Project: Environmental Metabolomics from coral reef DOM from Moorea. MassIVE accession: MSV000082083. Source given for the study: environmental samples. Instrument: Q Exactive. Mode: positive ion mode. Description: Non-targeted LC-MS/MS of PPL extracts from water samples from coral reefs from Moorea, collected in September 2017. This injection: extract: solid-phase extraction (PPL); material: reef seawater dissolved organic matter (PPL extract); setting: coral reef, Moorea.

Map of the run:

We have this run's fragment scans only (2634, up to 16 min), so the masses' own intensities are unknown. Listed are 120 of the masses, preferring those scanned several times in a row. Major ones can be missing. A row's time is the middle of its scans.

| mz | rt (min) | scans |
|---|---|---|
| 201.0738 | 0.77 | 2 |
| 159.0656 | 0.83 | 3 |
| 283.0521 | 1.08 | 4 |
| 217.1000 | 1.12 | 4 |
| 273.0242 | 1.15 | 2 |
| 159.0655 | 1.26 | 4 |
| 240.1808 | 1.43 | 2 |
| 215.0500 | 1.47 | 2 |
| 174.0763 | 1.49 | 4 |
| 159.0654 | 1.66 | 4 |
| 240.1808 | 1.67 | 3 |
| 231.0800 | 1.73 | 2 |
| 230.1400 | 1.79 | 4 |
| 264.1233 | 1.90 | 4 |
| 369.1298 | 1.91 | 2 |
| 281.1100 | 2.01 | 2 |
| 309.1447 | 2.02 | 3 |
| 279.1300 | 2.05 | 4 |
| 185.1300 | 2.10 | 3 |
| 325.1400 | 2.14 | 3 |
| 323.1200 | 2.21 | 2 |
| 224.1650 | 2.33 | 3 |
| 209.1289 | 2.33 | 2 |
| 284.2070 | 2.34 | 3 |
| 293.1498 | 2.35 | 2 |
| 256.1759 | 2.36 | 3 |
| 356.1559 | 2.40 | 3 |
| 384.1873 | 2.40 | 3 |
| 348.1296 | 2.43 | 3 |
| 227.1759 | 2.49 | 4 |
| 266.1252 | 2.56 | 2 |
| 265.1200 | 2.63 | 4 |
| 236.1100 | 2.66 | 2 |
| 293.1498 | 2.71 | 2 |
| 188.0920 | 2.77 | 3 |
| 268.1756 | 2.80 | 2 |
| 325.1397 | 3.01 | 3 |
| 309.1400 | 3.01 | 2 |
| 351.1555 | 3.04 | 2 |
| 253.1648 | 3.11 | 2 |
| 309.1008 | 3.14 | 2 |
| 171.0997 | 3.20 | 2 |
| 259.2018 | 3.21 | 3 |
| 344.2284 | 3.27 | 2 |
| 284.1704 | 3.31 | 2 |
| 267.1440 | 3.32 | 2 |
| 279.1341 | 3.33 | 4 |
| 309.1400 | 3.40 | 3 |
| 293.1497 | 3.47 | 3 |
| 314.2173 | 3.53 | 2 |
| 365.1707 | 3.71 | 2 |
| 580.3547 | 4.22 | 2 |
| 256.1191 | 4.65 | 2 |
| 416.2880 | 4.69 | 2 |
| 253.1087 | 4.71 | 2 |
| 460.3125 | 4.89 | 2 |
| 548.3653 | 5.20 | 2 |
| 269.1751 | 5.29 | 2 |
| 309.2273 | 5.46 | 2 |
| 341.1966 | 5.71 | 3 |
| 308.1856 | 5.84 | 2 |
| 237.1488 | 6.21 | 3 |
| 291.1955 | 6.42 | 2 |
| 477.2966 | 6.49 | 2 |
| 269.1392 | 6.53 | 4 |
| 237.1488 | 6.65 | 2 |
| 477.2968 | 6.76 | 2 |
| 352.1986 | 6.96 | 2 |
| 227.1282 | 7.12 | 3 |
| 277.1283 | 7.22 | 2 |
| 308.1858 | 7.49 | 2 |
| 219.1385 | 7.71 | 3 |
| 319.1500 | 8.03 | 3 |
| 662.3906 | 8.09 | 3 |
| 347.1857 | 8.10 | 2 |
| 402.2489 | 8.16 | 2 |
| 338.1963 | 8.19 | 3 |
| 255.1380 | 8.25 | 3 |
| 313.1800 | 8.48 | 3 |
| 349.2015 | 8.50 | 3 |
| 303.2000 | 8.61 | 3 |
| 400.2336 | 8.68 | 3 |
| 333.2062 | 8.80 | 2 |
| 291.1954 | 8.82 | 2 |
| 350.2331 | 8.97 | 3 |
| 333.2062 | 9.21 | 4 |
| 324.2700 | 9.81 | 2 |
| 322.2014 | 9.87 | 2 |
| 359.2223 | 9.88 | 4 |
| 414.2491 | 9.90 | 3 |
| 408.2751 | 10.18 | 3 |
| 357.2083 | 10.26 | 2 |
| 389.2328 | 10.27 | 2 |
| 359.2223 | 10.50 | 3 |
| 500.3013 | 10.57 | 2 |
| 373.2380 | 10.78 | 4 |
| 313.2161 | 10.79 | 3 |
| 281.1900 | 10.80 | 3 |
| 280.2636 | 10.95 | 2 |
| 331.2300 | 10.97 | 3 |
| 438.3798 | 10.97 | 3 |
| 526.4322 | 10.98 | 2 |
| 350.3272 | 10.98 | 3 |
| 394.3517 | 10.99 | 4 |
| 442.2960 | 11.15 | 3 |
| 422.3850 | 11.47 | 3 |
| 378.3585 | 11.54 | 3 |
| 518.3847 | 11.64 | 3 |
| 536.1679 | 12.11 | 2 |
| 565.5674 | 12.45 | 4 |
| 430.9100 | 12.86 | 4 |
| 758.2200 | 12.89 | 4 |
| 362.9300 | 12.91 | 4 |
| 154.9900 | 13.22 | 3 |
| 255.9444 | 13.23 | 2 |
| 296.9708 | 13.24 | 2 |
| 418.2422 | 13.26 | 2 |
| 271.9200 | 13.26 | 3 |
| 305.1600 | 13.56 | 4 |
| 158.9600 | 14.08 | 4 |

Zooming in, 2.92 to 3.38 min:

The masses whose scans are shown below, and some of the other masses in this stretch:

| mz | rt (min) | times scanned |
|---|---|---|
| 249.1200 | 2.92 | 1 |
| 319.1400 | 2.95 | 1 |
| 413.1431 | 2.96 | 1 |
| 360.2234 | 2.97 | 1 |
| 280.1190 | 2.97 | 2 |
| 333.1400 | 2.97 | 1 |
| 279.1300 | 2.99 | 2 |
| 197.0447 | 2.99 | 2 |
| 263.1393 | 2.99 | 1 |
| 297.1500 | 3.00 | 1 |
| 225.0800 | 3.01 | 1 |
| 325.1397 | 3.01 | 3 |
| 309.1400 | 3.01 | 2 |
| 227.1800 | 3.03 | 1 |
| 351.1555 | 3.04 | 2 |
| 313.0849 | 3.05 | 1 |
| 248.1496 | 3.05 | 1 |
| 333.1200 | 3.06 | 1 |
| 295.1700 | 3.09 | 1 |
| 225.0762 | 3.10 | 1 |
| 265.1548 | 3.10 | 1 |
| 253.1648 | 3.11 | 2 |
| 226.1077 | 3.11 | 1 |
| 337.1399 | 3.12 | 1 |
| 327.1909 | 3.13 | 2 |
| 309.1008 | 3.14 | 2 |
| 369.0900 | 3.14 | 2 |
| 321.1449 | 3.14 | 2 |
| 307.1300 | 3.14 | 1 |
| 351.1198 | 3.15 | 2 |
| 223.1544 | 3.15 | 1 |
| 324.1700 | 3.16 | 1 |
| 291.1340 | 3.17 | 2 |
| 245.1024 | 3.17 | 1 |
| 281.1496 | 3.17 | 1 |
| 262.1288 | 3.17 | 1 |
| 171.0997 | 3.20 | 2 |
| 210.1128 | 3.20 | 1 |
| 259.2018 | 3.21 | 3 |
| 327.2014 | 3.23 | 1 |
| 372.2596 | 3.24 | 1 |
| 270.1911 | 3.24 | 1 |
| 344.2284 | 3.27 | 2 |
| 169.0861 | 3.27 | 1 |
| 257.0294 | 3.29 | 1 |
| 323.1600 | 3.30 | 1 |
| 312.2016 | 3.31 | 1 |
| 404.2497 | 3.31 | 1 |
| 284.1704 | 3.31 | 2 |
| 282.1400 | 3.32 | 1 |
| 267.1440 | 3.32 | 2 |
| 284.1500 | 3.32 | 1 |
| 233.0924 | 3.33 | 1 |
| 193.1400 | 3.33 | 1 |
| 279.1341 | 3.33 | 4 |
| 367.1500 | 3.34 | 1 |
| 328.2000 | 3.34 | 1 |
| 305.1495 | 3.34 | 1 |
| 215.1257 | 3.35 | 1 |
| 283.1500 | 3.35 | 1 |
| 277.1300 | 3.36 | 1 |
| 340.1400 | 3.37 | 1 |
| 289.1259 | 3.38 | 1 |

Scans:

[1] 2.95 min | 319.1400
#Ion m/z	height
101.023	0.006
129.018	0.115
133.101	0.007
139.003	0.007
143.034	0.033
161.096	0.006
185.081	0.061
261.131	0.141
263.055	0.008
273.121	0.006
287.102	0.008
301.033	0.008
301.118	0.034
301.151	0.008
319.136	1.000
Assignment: By mass alone: 143.034 C6H7O4+, 129.018 C5H5O4+.

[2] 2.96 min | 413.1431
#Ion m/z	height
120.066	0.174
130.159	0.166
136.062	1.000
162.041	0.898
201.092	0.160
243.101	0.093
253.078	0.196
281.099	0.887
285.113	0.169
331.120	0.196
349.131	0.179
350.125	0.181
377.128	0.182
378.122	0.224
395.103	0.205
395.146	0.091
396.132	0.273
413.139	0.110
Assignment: [M+H]+ of C15H20N6O8; a weak lead is N6-Threonylcarbamoyladenosine, CC(O)C(NC(=O)Nc1ncnc2c1ncn2C1OC(CO)C(O)C1O)C(=O)O or something close to it. This scan alone may not settle the call. Estimated probability 0.57.
Ranked candidates for C15H20N6O8 [M+H]+:
N6-Threonylcarbamoyladenosine, CC(O)C(NC(=O)Nc1ncnc2c1ncn2C1OC(CO)C(O)C1O)C(=O)O: 0.10
none of these: 0.90
Peaks:
413.139 C15H21N6O8+ precursor
253.078 C6H13N4O7+
162.041 C6H4N5O+
136.062 C5H6N5+
120.066 C4H10NO3+

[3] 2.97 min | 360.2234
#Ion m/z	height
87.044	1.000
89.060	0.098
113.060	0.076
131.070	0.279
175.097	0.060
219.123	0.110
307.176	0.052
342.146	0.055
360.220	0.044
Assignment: Ion formula probably C14H34NO9+. Another ion of the same compound would help confirm this. Estimated probability 0.89.
Peaks:
360.220 C14H34NO9+ precursor
307.176 C14H27O7+ (loss of 2 H2O + NH3)
175.097 C8H15O4+
131.070 C6H11O3+
113.060 C6H9O2+
89.060 C4H9O2+
87.044 C4H7O2+

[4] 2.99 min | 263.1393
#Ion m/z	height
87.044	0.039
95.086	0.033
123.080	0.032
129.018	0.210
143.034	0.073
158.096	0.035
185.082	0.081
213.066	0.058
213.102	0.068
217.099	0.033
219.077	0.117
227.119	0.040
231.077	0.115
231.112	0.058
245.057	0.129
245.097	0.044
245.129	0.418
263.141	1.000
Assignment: Ion C14H19N2O3+, likely [M+H]+ of C14H18N2O3; structure open.

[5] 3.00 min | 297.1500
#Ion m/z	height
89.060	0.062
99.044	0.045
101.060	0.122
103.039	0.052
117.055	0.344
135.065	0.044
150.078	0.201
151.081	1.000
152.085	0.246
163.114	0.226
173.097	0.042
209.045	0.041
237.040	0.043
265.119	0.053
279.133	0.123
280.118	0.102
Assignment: By mass alone: 150.078 C6H8N5+, 117.055 C5H9O3+, 103.039 C4H7O3+, 101.060 C5H9O2+, 89.060 C4H9O2+.

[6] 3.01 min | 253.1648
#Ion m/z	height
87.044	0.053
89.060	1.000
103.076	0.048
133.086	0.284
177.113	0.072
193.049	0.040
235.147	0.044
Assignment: Ion C11H25O6+, likely [M+H]+ of C11H24O6; structure open. Estimated probability 0.97.
Peaks:
177.113 C8H17O4+ (loss of C3H8O2)
133.086 C6H13O3+
103.076 C5H11O2+
89.060 C4H9O2+
87.044 C4H7O2+

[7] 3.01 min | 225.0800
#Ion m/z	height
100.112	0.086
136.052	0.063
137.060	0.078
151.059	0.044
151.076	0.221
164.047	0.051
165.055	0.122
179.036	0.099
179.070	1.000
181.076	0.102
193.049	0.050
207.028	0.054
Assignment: No annotation.

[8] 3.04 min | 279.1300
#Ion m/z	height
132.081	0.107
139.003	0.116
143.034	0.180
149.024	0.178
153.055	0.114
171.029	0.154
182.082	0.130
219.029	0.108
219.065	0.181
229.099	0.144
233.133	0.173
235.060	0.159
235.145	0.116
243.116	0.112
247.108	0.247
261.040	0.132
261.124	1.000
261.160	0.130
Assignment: By mass alone: 153.055 C8H9O3+, 143.034 C6H7O4+.

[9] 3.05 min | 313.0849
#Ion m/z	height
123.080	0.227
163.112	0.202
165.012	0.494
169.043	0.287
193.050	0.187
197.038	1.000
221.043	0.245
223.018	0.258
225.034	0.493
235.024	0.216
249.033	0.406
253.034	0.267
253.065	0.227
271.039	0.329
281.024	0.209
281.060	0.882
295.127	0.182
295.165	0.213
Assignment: Reads as calcium adduct ion (CaC7H21N4O5S+). Estimated probability 0.54.

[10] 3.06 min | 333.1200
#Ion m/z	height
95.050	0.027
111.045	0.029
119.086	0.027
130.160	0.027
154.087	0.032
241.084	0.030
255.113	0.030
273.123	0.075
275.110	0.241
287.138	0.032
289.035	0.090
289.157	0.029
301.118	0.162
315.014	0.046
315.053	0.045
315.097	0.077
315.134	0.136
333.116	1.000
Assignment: By mass alone: 130.160 C8H20N+, 119.086 C9H11+, 111.045 C6H7O2+, 95.050 C6H7O+.

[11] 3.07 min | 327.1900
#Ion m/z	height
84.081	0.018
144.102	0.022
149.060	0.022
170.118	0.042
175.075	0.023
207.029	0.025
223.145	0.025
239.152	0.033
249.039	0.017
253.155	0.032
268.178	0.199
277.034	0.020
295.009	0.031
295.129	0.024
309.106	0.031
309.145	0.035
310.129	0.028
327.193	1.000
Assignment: By mass alone: 170.118 C9H16NO2+, 144.102 C7H14NO2+, 84.081 C5H10N+.

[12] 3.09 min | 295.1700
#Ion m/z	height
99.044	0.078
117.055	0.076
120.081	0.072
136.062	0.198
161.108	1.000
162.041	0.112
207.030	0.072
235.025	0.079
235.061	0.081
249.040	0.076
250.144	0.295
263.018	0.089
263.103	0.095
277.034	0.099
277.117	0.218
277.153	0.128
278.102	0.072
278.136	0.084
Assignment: By mass alone: 161.108 C10H13N2+, 136.062 C5H6N5+, 120.081 C8H10N+, 117.055 C5H9O3+, 99.044 C5H7O2+. Possible markers: 136.062 (protonated adenine).

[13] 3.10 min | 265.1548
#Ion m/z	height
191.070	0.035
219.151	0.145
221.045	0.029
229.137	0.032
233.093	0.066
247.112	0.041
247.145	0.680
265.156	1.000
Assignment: The ion is C14H21N2O3+. This scan alone may not settle the call. Estimated probability 0.91.
Peaks:
265.156 C14H21N2O3+ precursor
247.145 C14H19N2O2+ (loss of H2O)
191.070 C11H11O3+ (loss of C3H10N2)

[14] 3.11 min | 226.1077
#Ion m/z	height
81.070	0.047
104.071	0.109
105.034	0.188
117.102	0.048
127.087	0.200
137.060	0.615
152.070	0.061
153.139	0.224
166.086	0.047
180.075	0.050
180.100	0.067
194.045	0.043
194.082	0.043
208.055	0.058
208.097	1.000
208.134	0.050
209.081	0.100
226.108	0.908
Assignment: Ion C11H16NO4+, likely [M+H]+ of C11H15NO4; structure open. Estimated probability 0.86.
Peaks:
226.108 C11H16NO4+ precursor
209.081 C11H13O4+ (loss of NH3)
208.097 C11H14NO3+ (loss of H2O)
194.082 C10H12NO3+ (loss of CH4O)
166.086 C9H12NO2+ (loss of C2H4O2)
152.070 C8H10NO2+ (loss of C3H6O2)
137.060 C8H9O2+ (loss of C3H7NO2)
105.034 C7H5O+
104.071 C4H10NO2+
81.070 C6H9+

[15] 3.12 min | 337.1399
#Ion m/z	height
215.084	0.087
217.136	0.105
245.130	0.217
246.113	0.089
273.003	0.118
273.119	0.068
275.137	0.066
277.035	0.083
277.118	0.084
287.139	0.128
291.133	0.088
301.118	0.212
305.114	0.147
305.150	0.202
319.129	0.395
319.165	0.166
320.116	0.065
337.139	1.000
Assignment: Ion C16H21N2O6+, likely [M+H]+ of C16H20N2O6; structure open.

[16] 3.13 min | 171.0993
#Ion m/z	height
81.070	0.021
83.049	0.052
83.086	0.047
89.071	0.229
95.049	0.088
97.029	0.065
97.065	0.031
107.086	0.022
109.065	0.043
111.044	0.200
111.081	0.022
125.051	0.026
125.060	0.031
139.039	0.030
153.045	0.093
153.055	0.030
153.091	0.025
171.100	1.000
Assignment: The ion is C7H16NaO3+. Another ion of the same compound would help confirm this.

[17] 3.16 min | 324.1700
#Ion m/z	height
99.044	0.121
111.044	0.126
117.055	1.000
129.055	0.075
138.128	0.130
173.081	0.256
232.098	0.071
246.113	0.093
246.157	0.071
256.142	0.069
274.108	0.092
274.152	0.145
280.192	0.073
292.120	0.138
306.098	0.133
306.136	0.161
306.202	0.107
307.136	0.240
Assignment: By mass alone: 173.081 C8H13O4+, 138.128 C9H16N+, 129.055 C6H9O3+, 117.055 C5H9O3+, 111.044 C6H7O2+, 99.044 C5H7O2+.

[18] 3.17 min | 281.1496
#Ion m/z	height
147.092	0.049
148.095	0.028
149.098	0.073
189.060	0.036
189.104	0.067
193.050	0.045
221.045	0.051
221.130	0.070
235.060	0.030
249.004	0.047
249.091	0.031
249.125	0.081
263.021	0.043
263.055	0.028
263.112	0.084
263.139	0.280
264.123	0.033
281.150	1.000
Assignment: Ion C14H21N2O4+, likely [M+H]+ of C14H20N2O4; structure open. Estimated probability 0.75.
Peaks:
281.150 C14H21N2O4+ precursor
264.123 C14H18NO4+ (loss of NH3)
263.139 C14H19N2O3+ (loss of H2O)
249.125 C13H17N2O3+ (loss of CH4O)
221.130 C12H17N2O2+ (loss of C2H4O2)
193.050 C10H9O4+ (loss of C4H12N2)
147.092 C9H11N2+

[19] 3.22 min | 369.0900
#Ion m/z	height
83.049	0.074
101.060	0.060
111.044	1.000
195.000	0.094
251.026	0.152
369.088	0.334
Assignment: By mass alone: 111.044 C6H7O2+, 101.060 C5H9O2+, 83.049 C5H7O+.

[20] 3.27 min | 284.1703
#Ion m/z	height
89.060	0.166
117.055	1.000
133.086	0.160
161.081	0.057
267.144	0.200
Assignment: Tentatively COC(=O)COCCOCCOCCOCCO (C11H22O7, [M+NH4]+). Estimated probability 0.69. Likely class: Carboxylic acids and derivatives.
Ranked candidates for C11H22O7 [M+NH4]+:
COC(=O)COCCOCCOCCOCCO: 0.69
none of these: 0.31
Peaks:
267.144 C11H23O7+ (loss of NH3)
133.086 C6H13O3+
117.055 C5H9O3+
89.060 C4H9O2+

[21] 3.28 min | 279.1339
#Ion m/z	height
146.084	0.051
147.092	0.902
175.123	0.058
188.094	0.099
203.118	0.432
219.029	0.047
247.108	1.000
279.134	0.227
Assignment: Tentatively alpha-ribazole, Cc1cc2ncn(C3OC(CO)C(O)C3O)c2cc1C (C14H18N2O4, [M+H]+). Estimated probability 0.68. Likely class: Nucleoside and nucleotide analogues.
Ranked candidates for C14H18N2O4 [M+H]+:
alpha-ribazole, Cc1cc2ncn(C3OC(CO)C(O)C3O)c2cc1C: 0.68
none of these: 0.32
Peaks:
279.134 C14H19N2O4+ precursor
247.108 C13H15N2O3+ (loss of CH4O)
203.118 C12H15N2O+ (loss of C2H4O3)
175.123 C11H15N2+
147.092 C9H11N2+

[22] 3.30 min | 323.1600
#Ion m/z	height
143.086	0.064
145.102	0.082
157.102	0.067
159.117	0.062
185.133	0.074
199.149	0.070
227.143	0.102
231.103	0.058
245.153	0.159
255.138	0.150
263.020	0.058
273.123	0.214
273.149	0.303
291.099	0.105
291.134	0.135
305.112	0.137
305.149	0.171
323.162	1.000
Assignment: Ion C16H23N2O5+, likely [M+H]+ of C16H22N2O5; structure open. This scan alone may not settle the call. Estimated probability 0.72.
Peaks:
323.162 C16H23N2O5+ precursor
305.149 C16H21N2O4+ (loss of H2O)
291.134 C15H19N2O4+ (loss of CH4O)
273.123 C15H17N2O3+
199.149 C15H19+
185.133 C14H17+
159.117 C12H15+
157.102 C12H13+
143.086 C11H11+

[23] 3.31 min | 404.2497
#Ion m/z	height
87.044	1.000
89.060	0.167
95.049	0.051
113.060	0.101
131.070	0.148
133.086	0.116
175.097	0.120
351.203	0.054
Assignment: Ion formula probably C16H38NO10+. Another ion of the same compound would help confirm this. Estimated probability 0.64.
Peaks:
351.203 C16H31O8+ (loss of 2 H2O + NH3)
175.097 C8H15O4+
133.086 C6H13O3+
131.070 C6H11O3+
113.060 C6H9O2+
95.049 C6H7O+
89.060 C4H9O2+
87.044 C4H7O2+

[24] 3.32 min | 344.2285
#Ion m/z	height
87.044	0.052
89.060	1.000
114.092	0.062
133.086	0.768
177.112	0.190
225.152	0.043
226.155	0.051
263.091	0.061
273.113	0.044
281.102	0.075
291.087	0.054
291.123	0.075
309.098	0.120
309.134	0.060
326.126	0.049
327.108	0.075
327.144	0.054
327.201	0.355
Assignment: Likely heptaethylene glycol, OCCOCCOCCOCCOCCOCCOCCO or a close isomer (C14H30O8, [M+NH4]+). Estimated probability 0.89.
Ranked candidates for C14H30O8 [M+NH4]+:
heptaethylene glycol, OCCOCCOCCOCCOCCOCCOCCO: 0.14
none of these: 0.86
Peaks:
327.201 C14H31O8+ (loss of NH3)
177.112 C8H17O4+
133.086 C6H13O3+
89.060 C4H9O2+
87.044 C4H7O2+

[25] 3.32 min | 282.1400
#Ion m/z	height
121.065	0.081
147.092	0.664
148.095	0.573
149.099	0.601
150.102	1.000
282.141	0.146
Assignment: By mass alone: 147.092 C9H11N2+.

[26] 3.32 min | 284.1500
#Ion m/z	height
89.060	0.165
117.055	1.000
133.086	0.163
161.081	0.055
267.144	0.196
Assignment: Ion formula probably C14H22NO5+. Another ion of the same compound would help confirm this. Estimated probability 0.62.
Peaks:
161.081 C7H13O4+
133.086 C6H13O3+
117.055 C5H9O3+
89.060 C4H9O2+

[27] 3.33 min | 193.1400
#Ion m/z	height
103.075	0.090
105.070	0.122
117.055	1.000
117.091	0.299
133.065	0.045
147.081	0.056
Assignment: No annotation.

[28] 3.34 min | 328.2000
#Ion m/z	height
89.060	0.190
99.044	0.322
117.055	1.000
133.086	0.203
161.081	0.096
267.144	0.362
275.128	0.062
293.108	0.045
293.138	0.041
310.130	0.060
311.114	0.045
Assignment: By mass alone: 133.086 C6H13O3+, 117.055 C5H9O3+, 99.044 C5H7O2+, 89.060 C4H9O2+. Possible markers: 133.086 (polyethylene glycol unit), 89.060 (polyethylene glycol unit).

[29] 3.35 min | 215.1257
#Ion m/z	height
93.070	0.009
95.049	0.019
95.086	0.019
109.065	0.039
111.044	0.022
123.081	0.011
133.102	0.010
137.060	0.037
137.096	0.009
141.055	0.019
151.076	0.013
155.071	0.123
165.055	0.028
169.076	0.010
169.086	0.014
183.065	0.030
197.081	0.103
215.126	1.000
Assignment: The ion is C9H20NaO4+. Another ion of the same compound would help confirm this.

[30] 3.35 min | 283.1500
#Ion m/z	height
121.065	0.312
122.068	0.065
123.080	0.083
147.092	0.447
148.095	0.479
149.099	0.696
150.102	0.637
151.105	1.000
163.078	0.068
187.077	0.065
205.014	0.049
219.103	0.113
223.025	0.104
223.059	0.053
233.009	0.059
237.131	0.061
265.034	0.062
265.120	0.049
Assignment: No annotation.

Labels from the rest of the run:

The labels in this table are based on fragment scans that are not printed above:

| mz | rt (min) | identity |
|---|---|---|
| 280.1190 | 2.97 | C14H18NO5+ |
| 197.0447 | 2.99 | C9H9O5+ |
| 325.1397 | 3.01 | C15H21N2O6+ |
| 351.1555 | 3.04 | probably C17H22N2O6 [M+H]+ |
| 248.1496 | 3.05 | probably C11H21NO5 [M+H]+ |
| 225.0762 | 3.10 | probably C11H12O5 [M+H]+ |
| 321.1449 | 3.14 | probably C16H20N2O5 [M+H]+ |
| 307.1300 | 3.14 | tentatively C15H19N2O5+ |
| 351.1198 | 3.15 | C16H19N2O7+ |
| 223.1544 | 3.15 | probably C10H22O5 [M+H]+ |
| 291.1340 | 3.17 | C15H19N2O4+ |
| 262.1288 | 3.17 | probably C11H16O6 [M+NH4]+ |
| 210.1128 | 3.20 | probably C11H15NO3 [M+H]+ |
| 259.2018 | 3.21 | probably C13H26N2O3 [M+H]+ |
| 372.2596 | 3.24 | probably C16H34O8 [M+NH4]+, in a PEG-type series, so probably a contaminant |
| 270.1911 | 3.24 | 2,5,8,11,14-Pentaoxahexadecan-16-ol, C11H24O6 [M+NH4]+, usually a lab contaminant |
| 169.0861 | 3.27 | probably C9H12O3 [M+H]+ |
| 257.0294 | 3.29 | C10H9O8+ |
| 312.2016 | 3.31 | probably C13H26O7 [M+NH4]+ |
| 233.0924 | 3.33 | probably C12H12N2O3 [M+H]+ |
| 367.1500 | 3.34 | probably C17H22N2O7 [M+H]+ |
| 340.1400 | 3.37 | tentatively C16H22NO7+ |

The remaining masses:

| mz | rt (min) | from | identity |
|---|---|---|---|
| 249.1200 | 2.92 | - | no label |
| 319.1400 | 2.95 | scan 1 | no label |
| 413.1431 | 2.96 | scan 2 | tentatively N6-Threonylcarbamoyladenosine or an isomer, C15H20N6O8 [M+H]+ |
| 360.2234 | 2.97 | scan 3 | tentatively C14H34NO9+, in a PEG-type series, so probably a contaminant |
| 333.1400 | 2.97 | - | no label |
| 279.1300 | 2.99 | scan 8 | no label |
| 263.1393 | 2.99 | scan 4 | probably C14H18N2O3 [M+H]+ |
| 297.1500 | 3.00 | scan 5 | no label |
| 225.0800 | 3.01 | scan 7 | no label |
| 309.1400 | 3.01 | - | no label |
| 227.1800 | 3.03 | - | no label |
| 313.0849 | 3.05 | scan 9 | probably a calcium adduct ion |
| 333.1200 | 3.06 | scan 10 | no label |
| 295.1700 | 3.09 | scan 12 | no label |
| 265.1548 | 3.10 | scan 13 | probably C14H21N2O3+ |
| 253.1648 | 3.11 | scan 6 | probably C11H24O6 [M+H]+ |
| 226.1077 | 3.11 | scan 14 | probably C11H15NO4 [M+H]+ |
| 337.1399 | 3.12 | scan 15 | probably C16H20N2O6 [M+H]+ |
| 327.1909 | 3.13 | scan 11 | no label |
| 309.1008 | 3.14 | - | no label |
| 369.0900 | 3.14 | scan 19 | no label |
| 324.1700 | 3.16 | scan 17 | no label |
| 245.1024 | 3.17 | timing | probably [M+H]+ of the molecule that gives 262.1288 (C11H16O6) |
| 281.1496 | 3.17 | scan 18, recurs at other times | probably C14H20N2O4 [M+H]+ (perhaps background, or a peak's tail) |
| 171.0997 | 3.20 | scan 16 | probably C7H16NaO3+ |
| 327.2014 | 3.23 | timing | probably [M+H]+ of the molecule that gives 344.2284 (likely heptaethylene glycol or an isomer), usually a lab contaminant |
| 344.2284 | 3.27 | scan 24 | likely heptaethylene glycol or an isomer, C14H30O8 [M+NH4]+, usually a lab contaminant |
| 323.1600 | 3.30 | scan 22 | probably C16H22N2O5 [M+H]+ |
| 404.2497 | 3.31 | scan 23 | tentatively C16H38NO10+, in a PEG-type series, so probably a contaminant |
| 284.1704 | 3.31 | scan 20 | tentatively COC(=O)COCCOCCOCCOCCO, C11H22O7 [M+NH4]+, usually a lab contaminant |
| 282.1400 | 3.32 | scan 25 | no label |
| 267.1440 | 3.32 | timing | probably [M+H]+ of the molecule that gives 284.1704 (tentatively COC(=O)COCCOCCOCCOCCO), usually a lab contaminant |
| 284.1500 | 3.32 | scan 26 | tentatively C14H22NO5+ |
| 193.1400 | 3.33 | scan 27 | no label |
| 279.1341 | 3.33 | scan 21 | tentatively alpha-ribazole, C14H18N2O4 [M+H]+ |
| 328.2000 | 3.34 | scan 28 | no label |
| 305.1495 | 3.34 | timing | probably [M+H-H2O]+ of the molecule that gives 323.1600 (C16H22N2O5) |
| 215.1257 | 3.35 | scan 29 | probably C9H20NaO4+ |
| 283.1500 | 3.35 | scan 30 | no label |
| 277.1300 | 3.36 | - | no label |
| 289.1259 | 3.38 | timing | probably [M+Na]+ of the molecule that gives 284.1704 (tentatively COC(=O)COCCOCCOCCOCCO), usually a lab contaminant |

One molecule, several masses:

- At 3.17 min, 2 masses probably come from one molecule, C11H16O6: 262.1288 [M+NH4]+ and 245.1024 [M+H]+.
- At 3.27 min, 2 masses probably come from one molecule, likely heptaethylene glycol or an isomer (C14H30O8), usually a lab contaminant: 344.2284 [M+NH4]+ and 327.2014 [M+H]+.
- At 3.30 min, 2 masses probably come from one molecule, C16H22N2O5: 323.1600 [M+H]+ and 305.1495 [M+H-H2O]+.
- At 3.31 min, 3 masses probably come from one molecule, tentatively COC(=O)COCCOCCOCCOCCO (C11H22O7), usually a lab contaminant: 284.1704 [M+NH4]+, 267.1440 [M+H]+ and 289.1259 [M+Na]+.